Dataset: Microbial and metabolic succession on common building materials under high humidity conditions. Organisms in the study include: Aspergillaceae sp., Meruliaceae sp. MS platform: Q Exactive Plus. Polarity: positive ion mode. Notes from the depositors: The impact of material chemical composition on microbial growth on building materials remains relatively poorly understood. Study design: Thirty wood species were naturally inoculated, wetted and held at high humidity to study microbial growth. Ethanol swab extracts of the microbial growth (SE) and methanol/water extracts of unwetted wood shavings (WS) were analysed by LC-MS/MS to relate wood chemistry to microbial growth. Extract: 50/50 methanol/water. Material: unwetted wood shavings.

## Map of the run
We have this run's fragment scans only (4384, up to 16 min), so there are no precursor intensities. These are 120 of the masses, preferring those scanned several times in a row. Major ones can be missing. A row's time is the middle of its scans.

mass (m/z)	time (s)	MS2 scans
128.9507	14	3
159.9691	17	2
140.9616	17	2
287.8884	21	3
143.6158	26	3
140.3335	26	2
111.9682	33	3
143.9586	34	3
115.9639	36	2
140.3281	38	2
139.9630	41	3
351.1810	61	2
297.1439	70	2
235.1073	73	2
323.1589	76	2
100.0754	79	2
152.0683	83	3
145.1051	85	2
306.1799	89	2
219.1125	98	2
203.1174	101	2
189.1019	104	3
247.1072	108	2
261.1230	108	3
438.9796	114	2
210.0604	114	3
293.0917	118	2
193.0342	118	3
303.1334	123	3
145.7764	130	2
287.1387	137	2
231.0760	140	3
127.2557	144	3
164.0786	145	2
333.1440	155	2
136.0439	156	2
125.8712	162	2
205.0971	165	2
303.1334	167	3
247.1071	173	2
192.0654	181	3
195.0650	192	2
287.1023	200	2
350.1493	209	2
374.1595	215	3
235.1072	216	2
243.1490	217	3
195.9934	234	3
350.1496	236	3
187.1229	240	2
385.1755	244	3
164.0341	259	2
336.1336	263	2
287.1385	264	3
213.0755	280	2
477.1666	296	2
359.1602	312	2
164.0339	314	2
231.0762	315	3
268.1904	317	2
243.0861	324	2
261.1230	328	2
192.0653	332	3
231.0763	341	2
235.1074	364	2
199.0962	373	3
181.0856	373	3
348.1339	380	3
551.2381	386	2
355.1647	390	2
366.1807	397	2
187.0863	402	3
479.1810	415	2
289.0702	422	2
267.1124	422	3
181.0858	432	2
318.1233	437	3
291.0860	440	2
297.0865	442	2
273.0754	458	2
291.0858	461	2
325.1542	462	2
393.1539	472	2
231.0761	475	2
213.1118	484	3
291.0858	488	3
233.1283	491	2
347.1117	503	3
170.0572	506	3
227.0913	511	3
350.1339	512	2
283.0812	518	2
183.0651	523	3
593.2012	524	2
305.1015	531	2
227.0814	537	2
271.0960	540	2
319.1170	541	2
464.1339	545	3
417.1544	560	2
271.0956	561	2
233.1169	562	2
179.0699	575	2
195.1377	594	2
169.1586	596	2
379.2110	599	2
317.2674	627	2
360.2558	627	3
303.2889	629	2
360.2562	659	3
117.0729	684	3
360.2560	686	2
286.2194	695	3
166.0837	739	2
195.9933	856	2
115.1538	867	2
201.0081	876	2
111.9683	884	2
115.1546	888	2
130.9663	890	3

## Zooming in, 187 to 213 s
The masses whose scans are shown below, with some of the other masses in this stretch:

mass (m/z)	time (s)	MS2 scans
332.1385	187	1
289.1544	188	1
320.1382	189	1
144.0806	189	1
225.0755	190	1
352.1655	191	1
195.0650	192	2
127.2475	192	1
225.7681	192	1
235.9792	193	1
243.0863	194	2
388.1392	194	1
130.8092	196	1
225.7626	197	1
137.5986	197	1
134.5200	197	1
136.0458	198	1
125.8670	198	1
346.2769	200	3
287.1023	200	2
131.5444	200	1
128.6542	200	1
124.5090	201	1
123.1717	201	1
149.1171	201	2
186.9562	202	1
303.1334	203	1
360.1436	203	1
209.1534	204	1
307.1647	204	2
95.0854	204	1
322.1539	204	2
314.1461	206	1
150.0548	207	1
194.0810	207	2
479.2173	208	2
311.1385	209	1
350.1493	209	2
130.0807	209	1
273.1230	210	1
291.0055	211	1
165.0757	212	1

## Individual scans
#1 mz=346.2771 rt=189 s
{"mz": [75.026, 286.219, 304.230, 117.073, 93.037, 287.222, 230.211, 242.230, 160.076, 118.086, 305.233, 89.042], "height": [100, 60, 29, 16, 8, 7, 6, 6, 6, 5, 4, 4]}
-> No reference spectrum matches. Formula candidates: C19H40NO2S+, score 0.68. If right, neutral C19H39NO2S, [M+H]+. If C19H40NO2S+: peaks explained: 304.230 C16H34NO2S+, 286.219 C16H32NOS+, 230.211 C13H28NO2+, 118.086 C5H12NO2+, 117.073 C6H13S+, 93.037 C3H9OS+, 89.042 C4H9S+, 75.026 C3H7S+. Precursor loses C3H6 to 304.230.

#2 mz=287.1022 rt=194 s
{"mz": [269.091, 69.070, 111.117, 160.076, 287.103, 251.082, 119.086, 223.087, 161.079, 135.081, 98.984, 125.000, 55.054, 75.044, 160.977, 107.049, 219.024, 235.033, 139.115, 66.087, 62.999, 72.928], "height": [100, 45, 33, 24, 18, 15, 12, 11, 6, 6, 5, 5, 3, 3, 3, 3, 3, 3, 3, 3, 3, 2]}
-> Ion C15H15N2O4+, likely [M+H]+ of C15H14N2O4; structure open. Estimated probability 0.80.
Peak formulas, by exact mass:
287.103 precursor
269.091 C15H13N2O3+ loss of H2O
251.082 C15H11N2O2+ loss of 2 H2O
223.087 C14H11N2O+ loss of CH2O2 + H2O
160.076 C10H10NO+
135.081 C9H11O+
119.086 C9H11+
69.070 C5H9+
Structure candidates for C15H14N2O4 [M+H]+, most likely first:
29% Nc1ccc(Cc2ccc(N)c(C(=O)O)c2)cc1C(=O)O
7% Griseoluteic acid, COc1ccc(CO)c2c1Nc1c(cccc1C(=O)O)N2
64% something else

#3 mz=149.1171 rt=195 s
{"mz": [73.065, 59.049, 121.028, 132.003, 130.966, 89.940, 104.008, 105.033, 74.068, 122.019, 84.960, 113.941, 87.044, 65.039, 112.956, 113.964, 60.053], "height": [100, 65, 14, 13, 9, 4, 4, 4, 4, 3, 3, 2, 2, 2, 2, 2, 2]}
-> Ion C7H17O3+, likely [M+H]+ of C7H16O3; structure open. Estimated probability 0.97. Class: Organooxygen compounds.
Peak formulas, by exact mass:
73.065 C4H9O+ loss of C3H8O2
59.049 C3H7O+ loss of C4H10O2

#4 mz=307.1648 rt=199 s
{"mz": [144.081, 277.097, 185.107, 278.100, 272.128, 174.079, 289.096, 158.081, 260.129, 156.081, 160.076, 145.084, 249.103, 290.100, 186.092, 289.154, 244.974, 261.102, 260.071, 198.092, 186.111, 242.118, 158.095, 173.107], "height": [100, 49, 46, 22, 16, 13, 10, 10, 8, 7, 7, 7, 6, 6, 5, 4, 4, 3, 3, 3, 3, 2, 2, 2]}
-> Ion C16H23N2O4+, likely [M+H]+ of C16H22N2O4; structure open. Estimated probability 0.89.
Peak formulas, by exact mass:
289.154 C16H21N2O3+ loss of H2O
272.128 C16H18NO3+ loss of H2O + NH3
260.129 C15H18NO3+ loss of CH5NO
186.092 C12H12NO+
185.107 C12H13N2+
174.079 C10H10N2O+•
160.076 C10H10NO+
158.081 C7H12NO3+
156.081 C11H10N+
144.081 C10H10N+

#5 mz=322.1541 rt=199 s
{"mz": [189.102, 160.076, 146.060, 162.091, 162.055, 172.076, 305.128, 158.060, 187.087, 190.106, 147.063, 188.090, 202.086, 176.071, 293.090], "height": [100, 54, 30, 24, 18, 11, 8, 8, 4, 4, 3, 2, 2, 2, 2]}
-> Ion C19H20N3O2+, likely [M+H]+ of C19H19N3O2; structure open. Estimated probability 0.88.
Peak formulas, by exact mass:
305.128 C19H17N2O2+ loss of NH3
189.102 C11H13N2O+
172.076 C11H10NO+
162.091 C10H12NO+
162.055 C9H8NO2+
160.076 C10H10NO+
158.060 C10H8NO+
146.060 C9H8NO+

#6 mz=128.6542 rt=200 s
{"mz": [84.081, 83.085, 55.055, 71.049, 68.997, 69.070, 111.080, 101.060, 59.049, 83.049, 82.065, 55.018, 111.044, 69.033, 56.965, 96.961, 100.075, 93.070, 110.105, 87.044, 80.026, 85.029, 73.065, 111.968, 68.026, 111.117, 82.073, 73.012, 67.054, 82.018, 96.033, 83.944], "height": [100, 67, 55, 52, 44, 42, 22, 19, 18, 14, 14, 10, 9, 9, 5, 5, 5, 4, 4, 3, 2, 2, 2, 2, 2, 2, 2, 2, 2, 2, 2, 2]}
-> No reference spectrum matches. Formula: undetermined.

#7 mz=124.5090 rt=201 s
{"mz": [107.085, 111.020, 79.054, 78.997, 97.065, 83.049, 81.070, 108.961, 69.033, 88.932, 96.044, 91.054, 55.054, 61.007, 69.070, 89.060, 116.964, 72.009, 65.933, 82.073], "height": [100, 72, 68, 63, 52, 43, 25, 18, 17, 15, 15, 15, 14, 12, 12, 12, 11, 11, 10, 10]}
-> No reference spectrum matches. Formula: undetermined.

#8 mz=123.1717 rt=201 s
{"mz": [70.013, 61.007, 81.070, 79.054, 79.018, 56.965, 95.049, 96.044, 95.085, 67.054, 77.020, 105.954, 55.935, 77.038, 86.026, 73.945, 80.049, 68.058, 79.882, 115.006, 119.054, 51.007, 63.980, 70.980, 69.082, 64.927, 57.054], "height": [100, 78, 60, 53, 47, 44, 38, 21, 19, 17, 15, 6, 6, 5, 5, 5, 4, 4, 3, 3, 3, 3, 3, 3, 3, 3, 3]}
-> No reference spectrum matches. Formula: undetermined.

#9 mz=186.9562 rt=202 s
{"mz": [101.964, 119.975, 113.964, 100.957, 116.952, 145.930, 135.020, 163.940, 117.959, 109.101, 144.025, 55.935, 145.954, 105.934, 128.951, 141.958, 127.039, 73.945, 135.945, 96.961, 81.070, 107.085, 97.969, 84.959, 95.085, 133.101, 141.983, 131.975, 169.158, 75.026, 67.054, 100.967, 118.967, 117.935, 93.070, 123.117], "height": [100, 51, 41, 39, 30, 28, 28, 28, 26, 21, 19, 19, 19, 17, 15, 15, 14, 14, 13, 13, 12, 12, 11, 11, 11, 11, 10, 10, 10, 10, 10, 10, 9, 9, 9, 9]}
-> Reads as inorganic or metal-containing ion. Estimated probability 0.80.

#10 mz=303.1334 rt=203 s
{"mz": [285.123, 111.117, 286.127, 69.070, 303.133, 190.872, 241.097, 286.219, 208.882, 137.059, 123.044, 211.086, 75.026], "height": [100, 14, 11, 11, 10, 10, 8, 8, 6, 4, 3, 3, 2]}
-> Ion formula probably C16H19N2O4+. Estimated probability 0.69.
Peak formulas, by exact mass:
303.133 precursor
285.123 C16H17N2O3+ loss of H2O
241.097 C14H13N2O2+ loss of C2H6O2
111.117 C8H15+
69.070 C5H9+

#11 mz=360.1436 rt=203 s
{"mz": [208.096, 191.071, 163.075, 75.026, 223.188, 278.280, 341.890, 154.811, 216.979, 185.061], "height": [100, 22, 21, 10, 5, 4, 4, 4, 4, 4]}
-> Ion C19H22NO6+, likely [M+H]+ of C19H21NO6; structure open. Estimated probability 0.74.
Peak formulas, by exact mass:
208.096 C11H14NO3+
191.071 C11H11O3+
163.075 C10H11O2+

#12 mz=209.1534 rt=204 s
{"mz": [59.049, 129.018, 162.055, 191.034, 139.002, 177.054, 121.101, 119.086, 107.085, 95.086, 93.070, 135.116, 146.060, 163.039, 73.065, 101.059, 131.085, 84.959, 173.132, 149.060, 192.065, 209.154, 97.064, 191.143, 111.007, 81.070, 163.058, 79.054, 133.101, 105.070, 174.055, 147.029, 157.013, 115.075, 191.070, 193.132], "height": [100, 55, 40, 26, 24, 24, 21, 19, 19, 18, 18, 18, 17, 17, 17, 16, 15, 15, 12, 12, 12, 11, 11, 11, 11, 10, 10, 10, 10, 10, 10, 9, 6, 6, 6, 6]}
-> The ion is C13H21O2+. Estimated probability 1.00.
Peak formulas, by exact mass:
209.154 precursor
191.143 C13H19O+ loss of H2O
173.132 C13H17+ loss of 2 H2O
135.116 C10H15+ loss of C3H6O2
133.101 C10H13+ loss of C3H8O2
131.085 C10H11+
121.101 C9H13+ loss of C4H8O2
119.086 C9H11+ loss of C4H10O2
115.075 C6H11O2+ loss of C7H10
107.085 C8H11+
105.070 C8H9+
101.059 C5H9O2+
97.064 C6H9O+
95.086 C7H11+
93.070 C7H9+
81.070 C6H9+
79.054 C6H7+
73.065 C4H9O+
59.049 C3H7O+

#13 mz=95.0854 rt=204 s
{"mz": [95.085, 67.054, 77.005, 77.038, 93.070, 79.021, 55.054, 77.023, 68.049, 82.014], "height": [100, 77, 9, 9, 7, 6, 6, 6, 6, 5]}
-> The ion is C7H11+. Possibly formed in the source. Estimated probability 1.00.
Peak formulas, by exact mass:
95.085 precursor
67.054 C5H7+ loss of C2H4
55.054 C4H7+ loss of C3H4

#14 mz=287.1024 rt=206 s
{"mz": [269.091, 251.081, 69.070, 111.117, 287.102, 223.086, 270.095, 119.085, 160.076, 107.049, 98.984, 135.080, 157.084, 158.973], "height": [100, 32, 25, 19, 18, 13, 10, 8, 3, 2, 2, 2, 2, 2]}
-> Ion C15H15N2O4+, likely [M+H]+ of C15H14N2O4; structure open. Estimated probability 0.80.
Peak formulas, by exact mass:
287.102 precursor
269.091 C15H13N2O3+ loss of H2O
251.081 C15H11N2O2+ loss of 2 H2O
223.086 C14H11N2O+ loss of CH2O2 + H2O
119.085 C9H11+
69.070 C5H9+
Structure candidates for C15H14N2O4 [M+H]+, most likely first:
29% Nc1ccc(Cc2ccc(N)c(C(=O)O)c2)cc1C(=O)O
7% Griseoluteic acid, COc1ccc(CO)c2c1Nc1c(cccc1C(=O)O)N2
64% something else

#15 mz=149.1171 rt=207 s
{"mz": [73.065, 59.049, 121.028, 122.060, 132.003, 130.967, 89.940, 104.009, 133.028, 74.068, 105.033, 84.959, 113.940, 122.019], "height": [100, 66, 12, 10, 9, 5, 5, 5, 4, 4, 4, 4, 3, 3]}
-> Ion C7H17O3+, likely [M+H]+ of C7H16O3; structure open. Estimated probability 0.96. Class: Organooxygen compounds.
Peak formulas, by exact mass:
73.065 C4H9O+ loss of C3H8O2
59.049 C3H7O+ loss of C4H10O2

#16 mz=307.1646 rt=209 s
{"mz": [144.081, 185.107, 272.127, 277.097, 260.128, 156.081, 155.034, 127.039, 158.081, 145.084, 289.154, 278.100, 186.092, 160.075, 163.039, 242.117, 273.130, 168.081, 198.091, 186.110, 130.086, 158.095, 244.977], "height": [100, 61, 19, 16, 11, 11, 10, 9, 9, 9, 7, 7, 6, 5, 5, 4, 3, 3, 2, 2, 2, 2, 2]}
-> Ion C16H23N2O4+, likely [M+H]+ of C16H22N2O4; structure open. Estimated probability 0.94.
Peak formulas, by exact mass:
289.154 C16H21N2O3+ loss of H2O
272.127 C16H18NO3+ loss of H2O + NH3
260.128 C15H18NO3+ loss of CH5NO
242.117 C15H16NO2+
186.092 C12H12NO+
185.107 C12H13N2+
163.039 C9H7O3+
160.075 C10H10NO+
158.081 C7H12NO3+
156.081 C11H10N+
155.034 C7H7O4+
144.081 C10H10N+
127.039 C6H7O3+

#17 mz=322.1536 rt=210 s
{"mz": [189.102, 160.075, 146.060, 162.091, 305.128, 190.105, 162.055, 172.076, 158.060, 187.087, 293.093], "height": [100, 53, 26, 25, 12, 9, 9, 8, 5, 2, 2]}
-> Ion C19H20N3O2+, likely [M+H]+ of C19H19N3O2; structure open. Estimated probability 0.88.
Peak formulas, by exact mass:
305.128 C19H17N2O2+ loss of NH3
189.102 C11H13N2O+
172.076 C11H10NO+
162.091 C10H12NO+
162.055 C9H8NO2+
160.075 C10H10NO+
158.060 C10H8NO+
146.060 C9H8NO+

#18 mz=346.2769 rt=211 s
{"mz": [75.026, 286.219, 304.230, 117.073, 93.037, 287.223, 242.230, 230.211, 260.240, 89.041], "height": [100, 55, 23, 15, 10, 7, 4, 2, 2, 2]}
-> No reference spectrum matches. Formula candidates: C19H40NO2S+, score 0.25. Precursor loses C3H6 to 304.230.

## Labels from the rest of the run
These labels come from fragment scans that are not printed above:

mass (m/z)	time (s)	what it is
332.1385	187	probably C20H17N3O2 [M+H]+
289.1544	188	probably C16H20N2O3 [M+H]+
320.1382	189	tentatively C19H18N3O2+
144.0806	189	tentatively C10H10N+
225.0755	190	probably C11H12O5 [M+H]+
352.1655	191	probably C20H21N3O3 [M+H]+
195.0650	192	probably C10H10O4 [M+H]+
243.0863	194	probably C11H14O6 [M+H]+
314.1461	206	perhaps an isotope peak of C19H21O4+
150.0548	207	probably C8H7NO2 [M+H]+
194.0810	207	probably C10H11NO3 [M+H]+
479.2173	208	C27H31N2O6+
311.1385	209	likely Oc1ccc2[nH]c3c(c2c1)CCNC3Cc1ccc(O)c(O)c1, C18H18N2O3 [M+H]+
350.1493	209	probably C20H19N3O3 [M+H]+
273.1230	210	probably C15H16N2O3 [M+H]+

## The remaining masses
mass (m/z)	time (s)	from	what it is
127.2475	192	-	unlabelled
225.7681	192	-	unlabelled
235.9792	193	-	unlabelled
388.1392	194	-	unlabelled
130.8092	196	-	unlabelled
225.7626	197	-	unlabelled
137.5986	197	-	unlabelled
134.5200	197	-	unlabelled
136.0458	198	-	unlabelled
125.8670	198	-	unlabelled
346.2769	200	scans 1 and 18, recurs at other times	unlabelled (perhaps background, or a peak's tail)
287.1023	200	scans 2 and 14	probably C15H14N2O4 [M+H]+
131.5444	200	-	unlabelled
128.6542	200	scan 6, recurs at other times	unlabelled (perhaps background, or a peak's tail)
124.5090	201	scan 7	unlabelled
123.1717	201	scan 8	unlabelled
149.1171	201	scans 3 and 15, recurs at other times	probably C7H16O3 [M+H]+ (perhaps background, or a peak's tail)
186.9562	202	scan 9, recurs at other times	probably an inorganic or metal-containing ion (perhaps background, or a peak's tail)
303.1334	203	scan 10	tentatively C16H19N2O4+
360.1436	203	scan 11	probably C19H21NO6 [M+H]+
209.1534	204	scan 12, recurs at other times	C13H21O2+ (perhaps background, or a peak's tail)
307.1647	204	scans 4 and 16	probably C16H22N2O4 [M+H]+
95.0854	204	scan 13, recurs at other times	C7H11+ (perhaps background, or a peak's tail)
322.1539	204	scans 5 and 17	probably C19H19N3O2 [M+H]+
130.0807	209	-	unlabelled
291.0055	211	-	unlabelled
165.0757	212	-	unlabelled